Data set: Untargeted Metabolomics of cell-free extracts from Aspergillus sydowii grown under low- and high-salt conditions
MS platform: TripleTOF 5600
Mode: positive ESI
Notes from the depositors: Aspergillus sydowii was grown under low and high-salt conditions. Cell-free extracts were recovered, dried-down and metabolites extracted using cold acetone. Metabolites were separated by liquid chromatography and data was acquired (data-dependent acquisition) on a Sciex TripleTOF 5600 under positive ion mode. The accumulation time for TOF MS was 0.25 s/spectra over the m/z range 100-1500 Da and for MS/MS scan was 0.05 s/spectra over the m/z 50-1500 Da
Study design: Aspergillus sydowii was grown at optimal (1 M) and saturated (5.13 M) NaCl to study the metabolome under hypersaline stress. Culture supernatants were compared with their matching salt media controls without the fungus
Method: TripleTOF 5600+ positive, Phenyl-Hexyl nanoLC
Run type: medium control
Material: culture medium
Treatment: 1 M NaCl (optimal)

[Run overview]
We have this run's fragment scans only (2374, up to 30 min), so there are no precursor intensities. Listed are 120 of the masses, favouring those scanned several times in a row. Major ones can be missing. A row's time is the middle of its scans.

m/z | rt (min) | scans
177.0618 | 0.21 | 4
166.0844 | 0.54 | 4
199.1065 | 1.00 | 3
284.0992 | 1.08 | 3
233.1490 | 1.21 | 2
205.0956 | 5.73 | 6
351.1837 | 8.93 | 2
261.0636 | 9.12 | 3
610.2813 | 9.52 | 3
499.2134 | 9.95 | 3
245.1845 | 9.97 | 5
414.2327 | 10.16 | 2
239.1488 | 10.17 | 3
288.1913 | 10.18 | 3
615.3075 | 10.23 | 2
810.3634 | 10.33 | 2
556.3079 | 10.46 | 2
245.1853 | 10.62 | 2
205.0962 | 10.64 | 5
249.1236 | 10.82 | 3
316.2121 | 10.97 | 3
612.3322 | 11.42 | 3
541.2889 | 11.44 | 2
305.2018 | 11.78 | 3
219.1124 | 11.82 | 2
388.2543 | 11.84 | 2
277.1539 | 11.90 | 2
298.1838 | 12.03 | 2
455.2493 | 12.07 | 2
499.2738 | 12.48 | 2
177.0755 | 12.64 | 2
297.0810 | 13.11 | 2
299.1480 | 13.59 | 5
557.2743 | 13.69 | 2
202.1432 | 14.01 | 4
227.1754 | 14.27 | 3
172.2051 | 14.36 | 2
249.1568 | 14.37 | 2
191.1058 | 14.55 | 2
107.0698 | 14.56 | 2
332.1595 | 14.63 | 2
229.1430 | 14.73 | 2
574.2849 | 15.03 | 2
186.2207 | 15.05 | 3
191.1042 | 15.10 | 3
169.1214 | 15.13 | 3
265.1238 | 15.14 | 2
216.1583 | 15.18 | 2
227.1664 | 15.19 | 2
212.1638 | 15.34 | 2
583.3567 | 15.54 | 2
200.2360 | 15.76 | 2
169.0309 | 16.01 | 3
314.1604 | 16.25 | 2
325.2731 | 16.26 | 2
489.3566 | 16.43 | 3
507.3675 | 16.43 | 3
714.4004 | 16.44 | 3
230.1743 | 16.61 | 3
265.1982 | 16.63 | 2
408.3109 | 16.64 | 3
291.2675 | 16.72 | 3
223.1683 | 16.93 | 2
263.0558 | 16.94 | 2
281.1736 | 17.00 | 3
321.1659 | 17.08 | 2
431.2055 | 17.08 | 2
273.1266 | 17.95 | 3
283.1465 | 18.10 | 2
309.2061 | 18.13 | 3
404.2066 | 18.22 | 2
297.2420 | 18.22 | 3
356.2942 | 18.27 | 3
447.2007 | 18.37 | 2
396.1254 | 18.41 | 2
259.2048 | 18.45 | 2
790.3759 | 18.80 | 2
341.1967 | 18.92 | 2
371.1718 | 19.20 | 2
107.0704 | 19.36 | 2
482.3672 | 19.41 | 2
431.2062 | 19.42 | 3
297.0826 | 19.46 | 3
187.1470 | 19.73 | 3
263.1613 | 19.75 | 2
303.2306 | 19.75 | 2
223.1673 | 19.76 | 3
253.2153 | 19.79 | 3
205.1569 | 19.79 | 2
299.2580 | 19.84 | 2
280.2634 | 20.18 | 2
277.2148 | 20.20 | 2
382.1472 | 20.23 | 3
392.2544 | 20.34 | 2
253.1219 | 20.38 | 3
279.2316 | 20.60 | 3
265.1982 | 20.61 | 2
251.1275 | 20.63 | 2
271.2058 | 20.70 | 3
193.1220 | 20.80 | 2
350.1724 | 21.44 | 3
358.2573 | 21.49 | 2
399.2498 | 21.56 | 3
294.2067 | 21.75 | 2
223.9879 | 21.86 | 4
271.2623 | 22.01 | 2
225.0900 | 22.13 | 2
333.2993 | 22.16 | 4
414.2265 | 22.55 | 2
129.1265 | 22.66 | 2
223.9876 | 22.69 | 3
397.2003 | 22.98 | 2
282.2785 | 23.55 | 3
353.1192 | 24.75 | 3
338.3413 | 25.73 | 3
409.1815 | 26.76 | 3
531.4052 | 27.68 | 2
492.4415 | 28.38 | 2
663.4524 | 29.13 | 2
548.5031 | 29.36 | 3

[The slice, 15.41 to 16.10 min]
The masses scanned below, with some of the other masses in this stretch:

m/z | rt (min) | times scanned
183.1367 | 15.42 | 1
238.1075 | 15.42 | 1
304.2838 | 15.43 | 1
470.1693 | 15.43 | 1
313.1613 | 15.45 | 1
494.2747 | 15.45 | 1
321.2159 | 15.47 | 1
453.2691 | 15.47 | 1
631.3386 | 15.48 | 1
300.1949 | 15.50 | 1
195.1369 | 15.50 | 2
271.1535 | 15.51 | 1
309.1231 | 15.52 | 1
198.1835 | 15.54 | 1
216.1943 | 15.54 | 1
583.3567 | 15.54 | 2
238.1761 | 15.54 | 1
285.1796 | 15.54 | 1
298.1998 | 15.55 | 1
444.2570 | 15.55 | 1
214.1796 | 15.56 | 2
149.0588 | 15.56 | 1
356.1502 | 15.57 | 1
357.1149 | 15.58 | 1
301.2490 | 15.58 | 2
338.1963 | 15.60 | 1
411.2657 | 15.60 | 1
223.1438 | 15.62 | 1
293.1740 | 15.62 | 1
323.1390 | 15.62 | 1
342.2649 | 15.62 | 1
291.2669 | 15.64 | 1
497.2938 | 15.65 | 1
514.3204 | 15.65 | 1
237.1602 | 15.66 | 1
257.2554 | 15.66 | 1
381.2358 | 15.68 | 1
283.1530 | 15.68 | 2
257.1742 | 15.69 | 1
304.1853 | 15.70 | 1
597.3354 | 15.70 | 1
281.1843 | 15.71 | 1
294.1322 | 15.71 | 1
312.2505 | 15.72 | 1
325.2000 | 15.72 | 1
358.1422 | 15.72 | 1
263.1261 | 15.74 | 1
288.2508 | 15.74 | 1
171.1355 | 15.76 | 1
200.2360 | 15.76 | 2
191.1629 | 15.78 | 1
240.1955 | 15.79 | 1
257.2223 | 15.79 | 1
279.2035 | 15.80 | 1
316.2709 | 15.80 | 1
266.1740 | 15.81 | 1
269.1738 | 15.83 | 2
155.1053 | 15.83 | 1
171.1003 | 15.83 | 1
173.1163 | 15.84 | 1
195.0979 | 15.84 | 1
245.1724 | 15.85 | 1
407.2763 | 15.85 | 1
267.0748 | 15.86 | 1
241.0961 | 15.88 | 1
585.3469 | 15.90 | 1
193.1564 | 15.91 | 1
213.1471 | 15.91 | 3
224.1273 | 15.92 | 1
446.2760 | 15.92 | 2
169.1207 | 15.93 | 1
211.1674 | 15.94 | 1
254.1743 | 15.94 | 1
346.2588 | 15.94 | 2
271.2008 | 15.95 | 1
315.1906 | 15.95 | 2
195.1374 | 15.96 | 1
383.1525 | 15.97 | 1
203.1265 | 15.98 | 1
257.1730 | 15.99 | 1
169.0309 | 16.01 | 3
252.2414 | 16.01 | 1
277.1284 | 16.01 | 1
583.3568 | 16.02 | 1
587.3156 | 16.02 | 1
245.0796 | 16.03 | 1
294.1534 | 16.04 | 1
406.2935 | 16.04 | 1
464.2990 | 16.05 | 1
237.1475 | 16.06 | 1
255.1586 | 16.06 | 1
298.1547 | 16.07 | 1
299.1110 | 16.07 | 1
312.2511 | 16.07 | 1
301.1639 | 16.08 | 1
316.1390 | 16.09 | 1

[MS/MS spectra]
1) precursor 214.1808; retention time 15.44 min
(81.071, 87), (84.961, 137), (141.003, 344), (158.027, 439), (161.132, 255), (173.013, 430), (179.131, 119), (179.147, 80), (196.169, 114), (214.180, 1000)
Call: Precursor loses H2O to 196.169. By mass alone: 81.071 C6H9+.

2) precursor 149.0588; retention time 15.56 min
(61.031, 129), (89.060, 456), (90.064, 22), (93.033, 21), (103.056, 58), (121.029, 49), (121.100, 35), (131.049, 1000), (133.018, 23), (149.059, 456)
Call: Ion formula C9H9O2+; adduct and structure open. Estimated probability 1.00.
Peaks:
- 103.056 C8H7+
- 121.029 C7H5O2+
- 131.049 C9H7O+
- 149.059 C9H9O2+ (precursor)

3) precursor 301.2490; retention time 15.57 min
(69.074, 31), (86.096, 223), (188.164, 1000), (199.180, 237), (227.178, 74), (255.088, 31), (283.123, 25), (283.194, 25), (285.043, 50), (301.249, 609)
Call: Ion C16H33N2O3+, likely [M+H]+ of C16H32N2O3; structure open. Estimated probability 0.94.
Peaks:
- 86.096 C5H12N+
- 188.164 C10H22NO2+
- 199.180 C11H23N2O+
- 227.178 C12H23N2O2+
- 301.249 C16H33N2O3+ (precursor)
Structure candidates for C16H32N2O3 [M+H]+, most likely first:
- CCCCOC(=O)C(CC(C)C)NC(=O)C(N)CC(C)C (in silico) 10%
- not listed 90%

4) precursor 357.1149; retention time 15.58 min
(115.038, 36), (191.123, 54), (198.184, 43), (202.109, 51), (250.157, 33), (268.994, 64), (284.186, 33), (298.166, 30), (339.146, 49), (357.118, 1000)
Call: No annotation.

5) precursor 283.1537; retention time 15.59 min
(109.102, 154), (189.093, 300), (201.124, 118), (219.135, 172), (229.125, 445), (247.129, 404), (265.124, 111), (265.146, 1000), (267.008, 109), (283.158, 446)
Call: Ion C15H23O5+, likely [M+H]+ of C15H22O5; structure open. Estimated probability 0.70.
Peaks:
- 109.102 C8H13+
- 189.093 C12H13O2+
- 229.125 C15H17O2+
- 265.146 C15H21O4+
Structure candidates for C15H22O5 [M+H]+, most likely first:
- artemisinin, CC1CCC2C(C)C(=O)OC3OC4(C)CCC1C32OO4 25%
- not listed 75%

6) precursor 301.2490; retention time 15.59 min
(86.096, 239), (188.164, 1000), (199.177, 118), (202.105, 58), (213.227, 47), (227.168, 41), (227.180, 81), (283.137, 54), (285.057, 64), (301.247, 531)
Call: Ion C16H33N2O3+, likely [M+H]+ of C16H32N2O3; structure open. A better scan would help confirm this. Estimated probability 0.77.
Peaks:
- 86.096 C5H12N+
- 188.164 C10H22NO2+
- 301.247 C16H33N2O3+ (precursor)

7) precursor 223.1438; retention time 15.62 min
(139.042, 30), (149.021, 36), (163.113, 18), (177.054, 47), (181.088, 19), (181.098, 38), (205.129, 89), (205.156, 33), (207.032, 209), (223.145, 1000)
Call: Reads as siloxane background ion. Estimated probability 0.95.

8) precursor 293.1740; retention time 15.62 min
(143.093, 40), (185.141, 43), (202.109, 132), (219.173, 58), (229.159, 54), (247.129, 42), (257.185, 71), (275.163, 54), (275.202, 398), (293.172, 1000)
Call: Tentative composition C17H25O4+. A better scan would help confirm this.

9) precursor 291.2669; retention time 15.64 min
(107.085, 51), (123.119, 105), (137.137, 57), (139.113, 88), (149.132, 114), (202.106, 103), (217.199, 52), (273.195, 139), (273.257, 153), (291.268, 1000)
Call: Ion formula C20H35O+; adduct and structure open.

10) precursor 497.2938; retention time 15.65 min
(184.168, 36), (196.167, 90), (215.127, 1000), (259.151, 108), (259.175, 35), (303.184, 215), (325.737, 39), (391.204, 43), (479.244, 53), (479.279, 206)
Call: Ion C23H45O11+, likely [M+H]+ of C23H44O11; structure open. A better scan would help confirm this. Estimated probability 0.80.
Peaks:
- 215.127 C11H19O4+
- 259.151 C20H19+
Structure candidates for C23H44O11 [M+H]+, most likely first:
- O=C(CCCCCCCC(=O)OCCOCCOCCOCCO)OCCOCCOCCO (in silico) 6%
- O=C(O)CCCCCCCC(=O)OCCOCCOCCOCCOCCOCCOCCO (in silico) 4%
- not listed 90%

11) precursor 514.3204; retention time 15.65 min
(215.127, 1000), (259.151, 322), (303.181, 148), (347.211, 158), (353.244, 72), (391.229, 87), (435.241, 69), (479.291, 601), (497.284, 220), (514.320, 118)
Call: Appears at about the same time as scan 10, and the two masses fit one molecule, C23H44O11, as [M+H]+ there and [M+NH4]+ here. The ion is then C23H48NO11+.
Peaks:
- 215.127 C11H19O4+
- 259.151 C20H19+
- 479.291 C23H43O10+
- 514.320 C23H48NO11+ (precursor)
Structure candidates for C23H44O11 [M+NH4]+, most likely first:
- O=C(O)CCCCCCCC(=O)OCCOCCOCCOCCOCCOCCOCCO (in silico) 15%
- O=C(CCCCCCCC(=O)OCCOCCOCCOCCO)OCCOCCOCCO (in silico) 7%
- not listed 78%

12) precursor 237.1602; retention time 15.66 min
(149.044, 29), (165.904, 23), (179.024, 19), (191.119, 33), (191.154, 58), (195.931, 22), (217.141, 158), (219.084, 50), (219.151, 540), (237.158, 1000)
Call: Tentative composition C13H21N2O2+. Estimated probability 0.56.
Peaks:
- 191.119 C11H15N2O+
- 191.154 C12H19N2+
- 219.151 C13H19N2O+
- 237.158 C13H21N2O2+ (precursor)

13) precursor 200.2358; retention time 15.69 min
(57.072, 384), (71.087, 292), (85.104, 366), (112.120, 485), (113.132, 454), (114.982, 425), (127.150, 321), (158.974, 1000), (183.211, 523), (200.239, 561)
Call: Precursor loses NH3 to 183.211. By mass alone: 113.132 C8H17+.

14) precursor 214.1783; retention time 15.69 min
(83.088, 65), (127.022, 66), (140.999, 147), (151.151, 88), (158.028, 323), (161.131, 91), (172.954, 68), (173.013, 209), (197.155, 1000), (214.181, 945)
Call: Ion formula C12H24NO2+; adduct and structure open. Estimated probability 0.98.
Peaks:
- 161.131 C12H17+
- 197.155 C12H21O2+
- 214.181 C12H24NO2+ (precursor)

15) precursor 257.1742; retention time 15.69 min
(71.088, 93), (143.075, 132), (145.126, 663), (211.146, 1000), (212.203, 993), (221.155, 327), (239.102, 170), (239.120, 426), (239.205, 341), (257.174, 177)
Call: Tentative composition C14H25O4+. A better scan would help confirm this.

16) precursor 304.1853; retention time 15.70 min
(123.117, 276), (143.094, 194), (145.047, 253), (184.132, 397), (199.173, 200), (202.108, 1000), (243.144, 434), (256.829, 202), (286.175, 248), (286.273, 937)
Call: Precursor loses H2O to 286.175.

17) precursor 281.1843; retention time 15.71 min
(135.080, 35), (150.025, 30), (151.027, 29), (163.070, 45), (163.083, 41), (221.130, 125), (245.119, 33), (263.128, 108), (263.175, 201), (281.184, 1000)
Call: Tentative composition C15H25N2O3+. Estimated probability 0.66.
Peaks:
- 135.080 C9H11O+
- 221.130 C12H17N2O2+
- 263.175 C15H23N2O2+
- 281.184 C15H25N2O3+ (precursor)

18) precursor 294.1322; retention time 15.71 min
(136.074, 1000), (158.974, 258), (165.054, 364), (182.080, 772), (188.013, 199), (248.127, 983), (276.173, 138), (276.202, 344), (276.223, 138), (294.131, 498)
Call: Ion C15H20NO5+, likely [M+H]+ of C15H19NO5; structure open. A better scan would help confirm this. Estimated probability 0.93.
Peaks:
- 165.054 C9H9O3+
- 182.080 C9H12NO3+
- 248.127 C14H18NO3+
- 294.131 C15H20NO5+ (precursor)

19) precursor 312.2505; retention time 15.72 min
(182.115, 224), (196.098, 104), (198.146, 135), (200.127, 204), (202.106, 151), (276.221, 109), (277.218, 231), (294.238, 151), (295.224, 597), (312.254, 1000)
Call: Precursor loses NH3 to 295.224.

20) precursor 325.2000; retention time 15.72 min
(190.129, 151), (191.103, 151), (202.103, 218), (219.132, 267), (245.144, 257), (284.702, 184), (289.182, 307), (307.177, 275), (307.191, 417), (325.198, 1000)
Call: Tentative composition C18H29O5+.

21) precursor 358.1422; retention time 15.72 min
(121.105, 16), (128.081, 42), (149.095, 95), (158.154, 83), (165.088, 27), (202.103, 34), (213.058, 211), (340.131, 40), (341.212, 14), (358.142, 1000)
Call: Ranked ion formulas (unconfirmed): C15H24N3O5S+, score 0.28. Precursor loses H2O to 340.131.

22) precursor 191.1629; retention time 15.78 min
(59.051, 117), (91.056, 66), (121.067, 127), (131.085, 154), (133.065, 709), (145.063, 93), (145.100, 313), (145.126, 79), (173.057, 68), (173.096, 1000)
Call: Tentative composition C10H23O3+. The call may need more than this one scan. Some main peaks are unassigned, so the spectrum may be mixed.

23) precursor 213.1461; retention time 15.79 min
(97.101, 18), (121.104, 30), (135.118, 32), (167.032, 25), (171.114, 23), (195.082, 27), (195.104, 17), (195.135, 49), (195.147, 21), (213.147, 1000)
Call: Ion formula C12H21O3+; adduct and structure open. A better scan would help confirm this.

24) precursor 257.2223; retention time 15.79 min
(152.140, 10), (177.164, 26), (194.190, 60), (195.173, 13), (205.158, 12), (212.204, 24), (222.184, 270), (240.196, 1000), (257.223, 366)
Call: Ion formula C14H29N2O2+; adduct and structure open. Estimated probability 0.98.
Peaks:
- 194.190 C13H24N+
- 222.184 C14H24NO+
- 240.196 C14H26NO2+
- 257.223 C14H29N2O2+ (precursor)
Structure candidates for C14H28N2O2 [M+H]+, most likely first:
- tetradecanediamide, NC(=O)CCCCCCCCCCCCC(N)=O 24%
- not listed 76%

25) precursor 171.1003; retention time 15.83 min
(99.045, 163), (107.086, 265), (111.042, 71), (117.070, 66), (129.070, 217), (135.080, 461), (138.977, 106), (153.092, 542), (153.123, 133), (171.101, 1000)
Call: Ion C9H15O3+, likely [M+H]+ of C9H14O3; structure open. Estimated probability 0.79.
Peaks:
- 99.045 C5H7O2+
- 107.086 C8H11+
- 111.042 C6H7O2+
- 117.070 C9H9+
- 135.080 C9H11O+
- 153.092 C9H13O2+
- 171.101 C9H15O3+ (precursor)
Structure candidates for C9H14O3 [M+H]+, most likely first:
- 5-[(1R)-1-hydroxybutyl]-3-methylideneoxolan-2-one, C=C1CC(C(O)CCC)OC1=O 8%
- Myrotheciumone A, CC1C2CC(=O)OC2CC1(C)O 3%
- Aspilactonol A, CC(O)CCC1=CC(C)OC1=O 3%
- not listed 86%

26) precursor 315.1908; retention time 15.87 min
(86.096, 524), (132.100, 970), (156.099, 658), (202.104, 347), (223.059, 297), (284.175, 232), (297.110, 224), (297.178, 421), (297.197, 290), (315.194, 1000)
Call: Ion C15H27N2O5+, likely [M+H]+ of C15H26N2O5; structure open. A better scan would help confirm this. Estimated probability 0.73.
Peaks:
- 86.096 C5H12N+
- 132.100 C6H14NO2+
- 297.178 C15H25N2O4+
- 315.194 C15H27N2O5+ (precursor)

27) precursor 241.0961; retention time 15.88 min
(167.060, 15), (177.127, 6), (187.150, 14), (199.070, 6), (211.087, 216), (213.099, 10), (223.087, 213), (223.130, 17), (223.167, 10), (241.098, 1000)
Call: Ion C14H13N2O2+, likely [M+H]+ of C14H12N2O2; structure open. Estimated probability 0.98.
Peaks:
- 167.060 C11H7N2+
- 211.087 C13H11N2O+
- 223.087 C14H11N2O+
- 241.098 C14H13N2O2+ (precursor)
Structure candidates for C14H12N2O2 [M+H]+, most likely first:
- 3-hydroxy-1-(9H-pyrido[3,4-b]indol-1-yl)propan-1-one, O=C(CCO)c1nccc2c1[nH]c1ccccc12 (in silico) 14%
- not listed 86%

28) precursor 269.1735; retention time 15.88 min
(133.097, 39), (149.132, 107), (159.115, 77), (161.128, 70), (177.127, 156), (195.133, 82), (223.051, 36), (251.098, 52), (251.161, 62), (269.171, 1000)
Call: No confident match or formula.

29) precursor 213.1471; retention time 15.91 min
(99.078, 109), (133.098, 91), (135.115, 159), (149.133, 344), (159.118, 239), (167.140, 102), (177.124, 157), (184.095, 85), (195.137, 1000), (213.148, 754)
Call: Ion C12H21O3+, likely [M+H]+ of C12H20O3; structure open. Estimated probability 0.80.
Peaks:
- 149.133 C11H17+
- 159.118 C12H15+
- 195.137 C12H19O2+
- 213.148 C12H21O3+ (precursor)
Structure candidates, most likely first:
- Dodecanedioic acid, O=C(O)CCCCCCCCCCC(=O)O as [M+H-H2O]+ 17%
- oxacyclotridecane-2,9-dione, O=C1CCCCCCC(=O)OCCCC1 as [M+H]+ 5%
- not listed 78%

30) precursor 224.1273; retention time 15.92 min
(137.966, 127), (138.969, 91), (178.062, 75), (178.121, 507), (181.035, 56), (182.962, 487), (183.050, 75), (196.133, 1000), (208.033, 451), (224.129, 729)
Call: Ion formula C12H18NO3+; adduct and structure open. Estimated probability 0.91.
Peaks:
- 178.121 C11H16NO+
- 196.133 C11H18NO2+
- 224.129 C12H18NO3+ (precursor)

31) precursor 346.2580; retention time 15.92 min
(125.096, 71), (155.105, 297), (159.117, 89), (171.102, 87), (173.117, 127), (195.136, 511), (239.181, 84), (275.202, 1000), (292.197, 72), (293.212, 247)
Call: Ion formula C18H36NO5+; adduct and structure open. Estimated probability 0.99.
Peaks:
- 125.096 C8H13O+
- 159.117 C12H15+
- 171.102 C9H15O3+
- 173.117 C9H17O3+
- 275.202 C18H27O2+
- 293.212 C18H29O3+

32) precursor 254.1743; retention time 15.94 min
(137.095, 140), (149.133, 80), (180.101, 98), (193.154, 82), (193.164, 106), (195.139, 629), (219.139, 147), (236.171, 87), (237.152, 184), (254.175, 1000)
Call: Ion formula C14H24NO3+; adduct and structure open. Estimated probability 0.99.
Peaks:
- 137.095 C9H13O+
- 149.133 C11H17+
- 180.101 C10H14NO2+
- 195.139 C12H19O2+
- 219.139 C14H19O2+
- 254.175 C14H24NO3+ (precursor)
Structure candidates for C14H23NO3 [M+H]+, most likely first:
- 2-(2,4-ditert-butyl-5-oxofuran-2-yl)acetamide, CC(C)(C)C1=CC(CC(N)=O)(C(C)(C)C)OC1=O 6%
- CC(C)C1C(=O)NC(=O)CC12CCOC(C)(C)C2 4%
- CCCC1C(=O)NC(=O)CC12CCOC(C)(C)C2 3%
- not listed 87%

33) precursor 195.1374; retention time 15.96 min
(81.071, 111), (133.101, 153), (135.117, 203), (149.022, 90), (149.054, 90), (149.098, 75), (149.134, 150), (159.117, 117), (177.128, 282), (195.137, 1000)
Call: Ion formula C12H19O2+; adduct and structure open. Estimated probability 1.00.
Peaks:
- 81.071 C6H9+
- 133.101 C10H13+
- 135.117 C10H15+
- 149.134 C11H17+
- 159.117 C12H15+
- 177.128 C12H17O+
- 195.137 C12H19O2+ (precursor)

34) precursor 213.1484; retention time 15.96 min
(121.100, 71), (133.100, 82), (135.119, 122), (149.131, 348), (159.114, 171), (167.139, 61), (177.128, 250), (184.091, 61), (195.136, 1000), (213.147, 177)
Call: Ion formula C12H21O3+; adduct and structure open. Estimated probability 1.00.
Peaks:
- 121.100 C9H13+
- 133.100 C10H13+
- 149.131 C11H17+
- 177.128 C12H17O+
- 195.136 C12H19O2+
- 213.147 C12H21O3+ (precursor)

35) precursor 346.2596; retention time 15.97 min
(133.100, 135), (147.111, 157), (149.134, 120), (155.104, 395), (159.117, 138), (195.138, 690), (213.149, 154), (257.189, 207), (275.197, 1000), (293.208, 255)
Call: Ion formula C18H36NO5+; adduct and structure open. A better scan would help confirm this. Some main peaks are unassigned, so the spectrum may be mixed.

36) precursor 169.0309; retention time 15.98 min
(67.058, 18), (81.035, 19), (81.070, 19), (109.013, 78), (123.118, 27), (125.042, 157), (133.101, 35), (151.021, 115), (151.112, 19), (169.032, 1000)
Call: Ion C8H9O2S+, likely [M+H]+ of C8H8O2S; structure open. Estimated probability 0.95.
Peaks:
- 81.035 C5H5O+
- 81.070 C6H9+
- 125.042 C7H9S+
- 151.021 C8H7OS+
- 169.032 C8H9O2S+ (precursor)
Structure candidates for C8H8O2S [M+H]+, most likely first:
- 4-methylsulfanylbenzoic acid, CSc1ccc(C(=O)O)cc1 10%
- 5,6-dihydro-4H-cyclopenta[b]thiophene-2-carboxylic acid, O=C(O)c1cc2c(s1)CCC2 5%
- not listed 85%

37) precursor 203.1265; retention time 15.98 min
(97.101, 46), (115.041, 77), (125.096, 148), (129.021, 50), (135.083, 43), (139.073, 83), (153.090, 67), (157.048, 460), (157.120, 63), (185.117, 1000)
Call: Ion C10H19O4+, likely [M+H]+ of C10H18O4; structure open. Estimated probability 0.96.
Peaks:
- 97.101 C7H13+
- 115.041 C5H7O3+
- 125.096 C8H13O+
- 153.090 C9H13O2+
- 185.117 C10H17O3+
Structure candidates for C10H18O4 [M+H]+, most likely first:
- COC(=O)CCCCCCCC(=O)O 34%
- Sebacic acid, O=C(O)CCCCCCCCC(=O)O 6%
- not listed 60%

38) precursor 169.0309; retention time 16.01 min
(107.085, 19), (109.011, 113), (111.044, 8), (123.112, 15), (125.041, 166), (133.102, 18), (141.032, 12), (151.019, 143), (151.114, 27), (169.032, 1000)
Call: Ion C8H9O2S+, likely [M+H]+ of C8H8O2S; structure open. Estimated probability 0.97.
Peaks:
- 109.011 C6H5S+
- 111.044 C6H7O2+
- 125.041 C7H9S+
- 169.032 C8H9O2S+ (precursor)
Structure candidates for C8H8O2S [M+H]+, most likely first:
- 4-methylsulfanylbenzoic acid, CSc1ccc(C(=O)O)cc1 10%
- 5,6-dihydro-4H-cyclopenta[b]thiophene-2-carboxylic acid, O=C(O)c1cc2c(s1)CCC2 5%
- not listed 85%

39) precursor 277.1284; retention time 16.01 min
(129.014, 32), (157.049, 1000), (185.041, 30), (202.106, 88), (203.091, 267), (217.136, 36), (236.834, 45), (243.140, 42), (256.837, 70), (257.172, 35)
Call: Ion formula C12H21O7+; adduct and structure open. Another ion of the same compound would help confirm this. Estimated probability 0.95.
Peaks:
- 157.049 C7H9O4+
- 203.091 C9H15O5+

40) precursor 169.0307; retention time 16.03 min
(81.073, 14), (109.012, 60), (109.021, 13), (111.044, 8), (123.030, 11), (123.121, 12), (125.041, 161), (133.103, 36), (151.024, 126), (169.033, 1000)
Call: Ion C8H9O2S+, likely [M+H]+ of C8H8O2S; structure open. Estimated probability 0.96.
Peaks:
- 109.012 C6H5S+
- 111.044 C6H7O2+
- 125.041 C7H9S+
- 169.033 C8H9O2S+ (precursor)
Structure candidates for C8H8O2S [M+H]+, most likely first:
- 4-methylsulfanylbenzoic acid, CSc1ccc(C(=O)O)cc1 10%
- 5,6-dihydro-4H-cyclopenta[b]thiophene-2-carboxylic acid, O=C(O)c1cc2c(s1)CCC2 5%
- not listed 85%

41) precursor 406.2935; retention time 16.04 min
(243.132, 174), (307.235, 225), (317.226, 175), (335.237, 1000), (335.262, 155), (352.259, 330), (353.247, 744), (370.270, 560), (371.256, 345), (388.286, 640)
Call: Ion formula C24H40NO4+; adduct and structure open. Estimated probability 1.00.
Peaks:
- 317.226 C24H29+
- 335.237 C24H31O+
- 353.247 C24H33O2+
- 370.270 C24H36NO2+
- 371.256 C24H35O3+
- 388.286 C24H38NO3+

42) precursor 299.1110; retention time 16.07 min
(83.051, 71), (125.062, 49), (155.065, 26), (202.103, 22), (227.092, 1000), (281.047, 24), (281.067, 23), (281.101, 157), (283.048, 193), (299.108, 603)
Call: Tentatively Triethyl citrate, CCOC(=O)CC(O)(CC(=O)OCC)C(=O)OCC (C12H20O7, [M+Na]+). Another ion of the same compound would help confirm this. Estimated probability 0.62.
Peaks:
- 83.051 C5H7O+
- 227.092 C11H15O5+
- 281.101 C12H18NaO6+
- 299.108 C12H20NaO7+ (precursor)

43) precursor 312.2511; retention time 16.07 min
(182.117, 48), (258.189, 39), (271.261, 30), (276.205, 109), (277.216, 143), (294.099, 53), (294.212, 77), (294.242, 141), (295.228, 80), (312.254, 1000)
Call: Tentative composition C18H34NO3+. Estimated probability 0.74.
Peaks:
- 182.117 C10H16NO2+
- 277.216 C18H29O2+
- 294.242 C18H32NO2+
- 295.228 C18H31O3+
- 312.254 C18H34NO3+ (precursor)
Structure candidates for C18H30O3 [M+NH4]+, most likely first:
- OPC-8, CCC=CCC1C(=O)CCC1CCCCCCCC(=O)O 7%
- not listed 93%

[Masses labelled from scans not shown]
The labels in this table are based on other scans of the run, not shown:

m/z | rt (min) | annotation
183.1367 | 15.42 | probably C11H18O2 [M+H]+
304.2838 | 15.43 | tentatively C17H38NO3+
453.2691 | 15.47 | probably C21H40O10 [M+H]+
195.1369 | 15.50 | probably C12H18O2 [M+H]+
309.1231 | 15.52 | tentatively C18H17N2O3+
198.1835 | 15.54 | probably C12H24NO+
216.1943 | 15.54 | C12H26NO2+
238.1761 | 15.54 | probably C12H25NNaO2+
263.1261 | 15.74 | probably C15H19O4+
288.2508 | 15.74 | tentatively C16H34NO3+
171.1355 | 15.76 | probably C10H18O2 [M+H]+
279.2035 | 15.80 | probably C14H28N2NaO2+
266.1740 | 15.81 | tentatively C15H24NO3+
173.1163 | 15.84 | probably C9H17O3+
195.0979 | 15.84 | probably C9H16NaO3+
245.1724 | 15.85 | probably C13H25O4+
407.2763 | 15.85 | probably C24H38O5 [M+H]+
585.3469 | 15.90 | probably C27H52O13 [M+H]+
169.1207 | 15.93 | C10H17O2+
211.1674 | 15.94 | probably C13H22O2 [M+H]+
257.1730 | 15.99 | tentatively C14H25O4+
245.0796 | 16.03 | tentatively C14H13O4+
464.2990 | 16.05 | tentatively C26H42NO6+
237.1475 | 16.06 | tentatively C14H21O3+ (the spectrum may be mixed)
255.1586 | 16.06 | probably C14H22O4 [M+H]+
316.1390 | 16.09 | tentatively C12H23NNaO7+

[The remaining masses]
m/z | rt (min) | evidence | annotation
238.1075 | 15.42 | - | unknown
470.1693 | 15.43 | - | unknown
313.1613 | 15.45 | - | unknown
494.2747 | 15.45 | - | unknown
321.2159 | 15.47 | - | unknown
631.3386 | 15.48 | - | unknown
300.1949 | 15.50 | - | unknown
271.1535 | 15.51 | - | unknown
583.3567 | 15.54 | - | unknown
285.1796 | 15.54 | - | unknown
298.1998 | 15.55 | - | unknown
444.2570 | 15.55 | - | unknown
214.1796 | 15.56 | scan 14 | C12H24NO2+
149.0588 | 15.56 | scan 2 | C9H9O2+
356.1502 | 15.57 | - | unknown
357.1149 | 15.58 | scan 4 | unknown
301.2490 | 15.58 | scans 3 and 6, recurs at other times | probably C16H32N2O3 [M+H]+ (perhaps background, or a peak's tail)
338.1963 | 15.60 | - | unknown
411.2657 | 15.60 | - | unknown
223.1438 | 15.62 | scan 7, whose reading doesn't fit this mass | unknown
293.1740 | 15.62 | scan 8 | tentatively C17H25O4+
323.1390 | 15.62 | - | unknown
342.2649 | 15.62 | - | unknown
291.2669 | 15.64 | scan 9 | probably C20H35O+
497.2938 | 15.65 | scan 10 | probably C23H44O11 [M+H]+
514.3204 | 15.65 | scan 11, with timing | probably [M+NH4]+ of the molecule that gives 497.2938 (C23H44O11)
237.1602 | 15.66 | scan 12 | tentatively C13H21N2O2+
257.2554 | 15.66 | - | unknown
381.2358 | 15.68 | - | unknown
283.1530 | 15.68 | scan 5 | probably C15H22O5 [M+H]+
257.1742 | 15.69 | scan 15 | tentatively C14H25O4+
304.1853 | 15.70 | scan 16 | unknown
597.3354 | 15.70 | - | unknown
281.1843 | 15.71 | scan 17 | tentatively C15H25N2O3+
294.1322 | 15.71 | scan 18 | probably C15H19NO5 [M+H]+
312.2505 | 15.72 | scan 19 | unknown
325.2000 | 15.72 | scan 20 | tentatively C18H29O5+
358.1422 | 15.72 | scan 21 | unknown
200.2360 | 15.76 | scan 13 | unknown
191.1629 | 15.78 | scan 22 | tentatively C10H23O3+ (the spectrum may be mixed)
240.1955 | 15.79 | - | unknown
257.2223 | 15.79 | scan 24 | C14H29N2O2+
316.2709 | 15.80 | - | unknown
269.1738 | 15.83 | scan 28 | unknown
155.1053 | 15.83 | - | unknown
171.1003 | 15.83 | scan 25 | probably C9H14O3 [M+H]+
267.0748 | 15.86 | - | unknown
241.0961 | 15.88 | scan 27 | probably C14H12N2O2 [M+H]+
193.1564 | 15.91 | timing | probably [M+H-H2O]+ of the molecule that gives 211.1674 (C13H22O2)
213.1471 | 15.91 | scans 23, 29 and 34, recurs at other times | probably C12H20O3 [M+H]+ (perhaps background, or a peak's tail)
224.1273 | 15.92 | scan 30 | C12H18NO3+
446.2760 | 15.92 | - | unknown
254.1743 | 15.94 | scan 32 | C14H24NO3+
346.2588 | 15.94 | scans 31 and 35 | C18H36NO5+
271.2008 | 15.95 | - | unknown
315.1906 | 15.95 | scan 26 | probably C15H26N2O5 [M+H]+
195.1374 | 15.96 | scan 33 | C12H19O2+
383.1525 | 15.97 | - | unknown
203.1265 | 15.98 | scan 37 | probably C10H18O4 [M+H]+
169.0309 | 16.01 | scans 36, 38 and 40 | probably C8H8O2S [M+H]+
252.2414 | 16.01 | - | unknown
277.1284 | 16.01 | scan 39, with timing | probably [M+H]+ of the molecule that gives 299.1110 (tentatively Triethyl citrate), usually a lab contaminant
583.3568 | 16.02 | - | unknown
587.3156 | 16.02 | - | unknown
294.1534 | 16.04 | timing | probably [M+NH4]+ of the molecule that gives 299.1110 (tentatively Triethyl citrate), usually a lab contaminant
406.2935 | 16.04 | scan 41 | C24H40NO4+
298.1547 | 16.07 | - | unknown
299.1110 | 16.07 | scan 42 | tentatively Triethyl citrate, C12H20O7 [M+Na]+, usually a lab contaminant
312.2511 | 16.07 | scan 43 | tentatively C18H34NO3+
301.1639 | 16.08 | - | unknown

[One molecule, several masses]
- At 15.65 min, 2 masses probably come from one molecule, C23H44O11: 497.2938 [M+H]+ and 514.3204 [M+NH4]+.
- At 15.94 min, 2 masses probably come from one molecule, C13H22O2: 211.1674 [M+H]+ and 193.1564 [M+H-H2O]+.
- At 16.07 min, 3 masses probably come from one molecule, tentatively Triethyl citrate (C12H20O7), usually a lab contaminant: 299.1110 [M+Na]+, 277.1284 [M+H]+ and 294.1534 [M+NH4]+.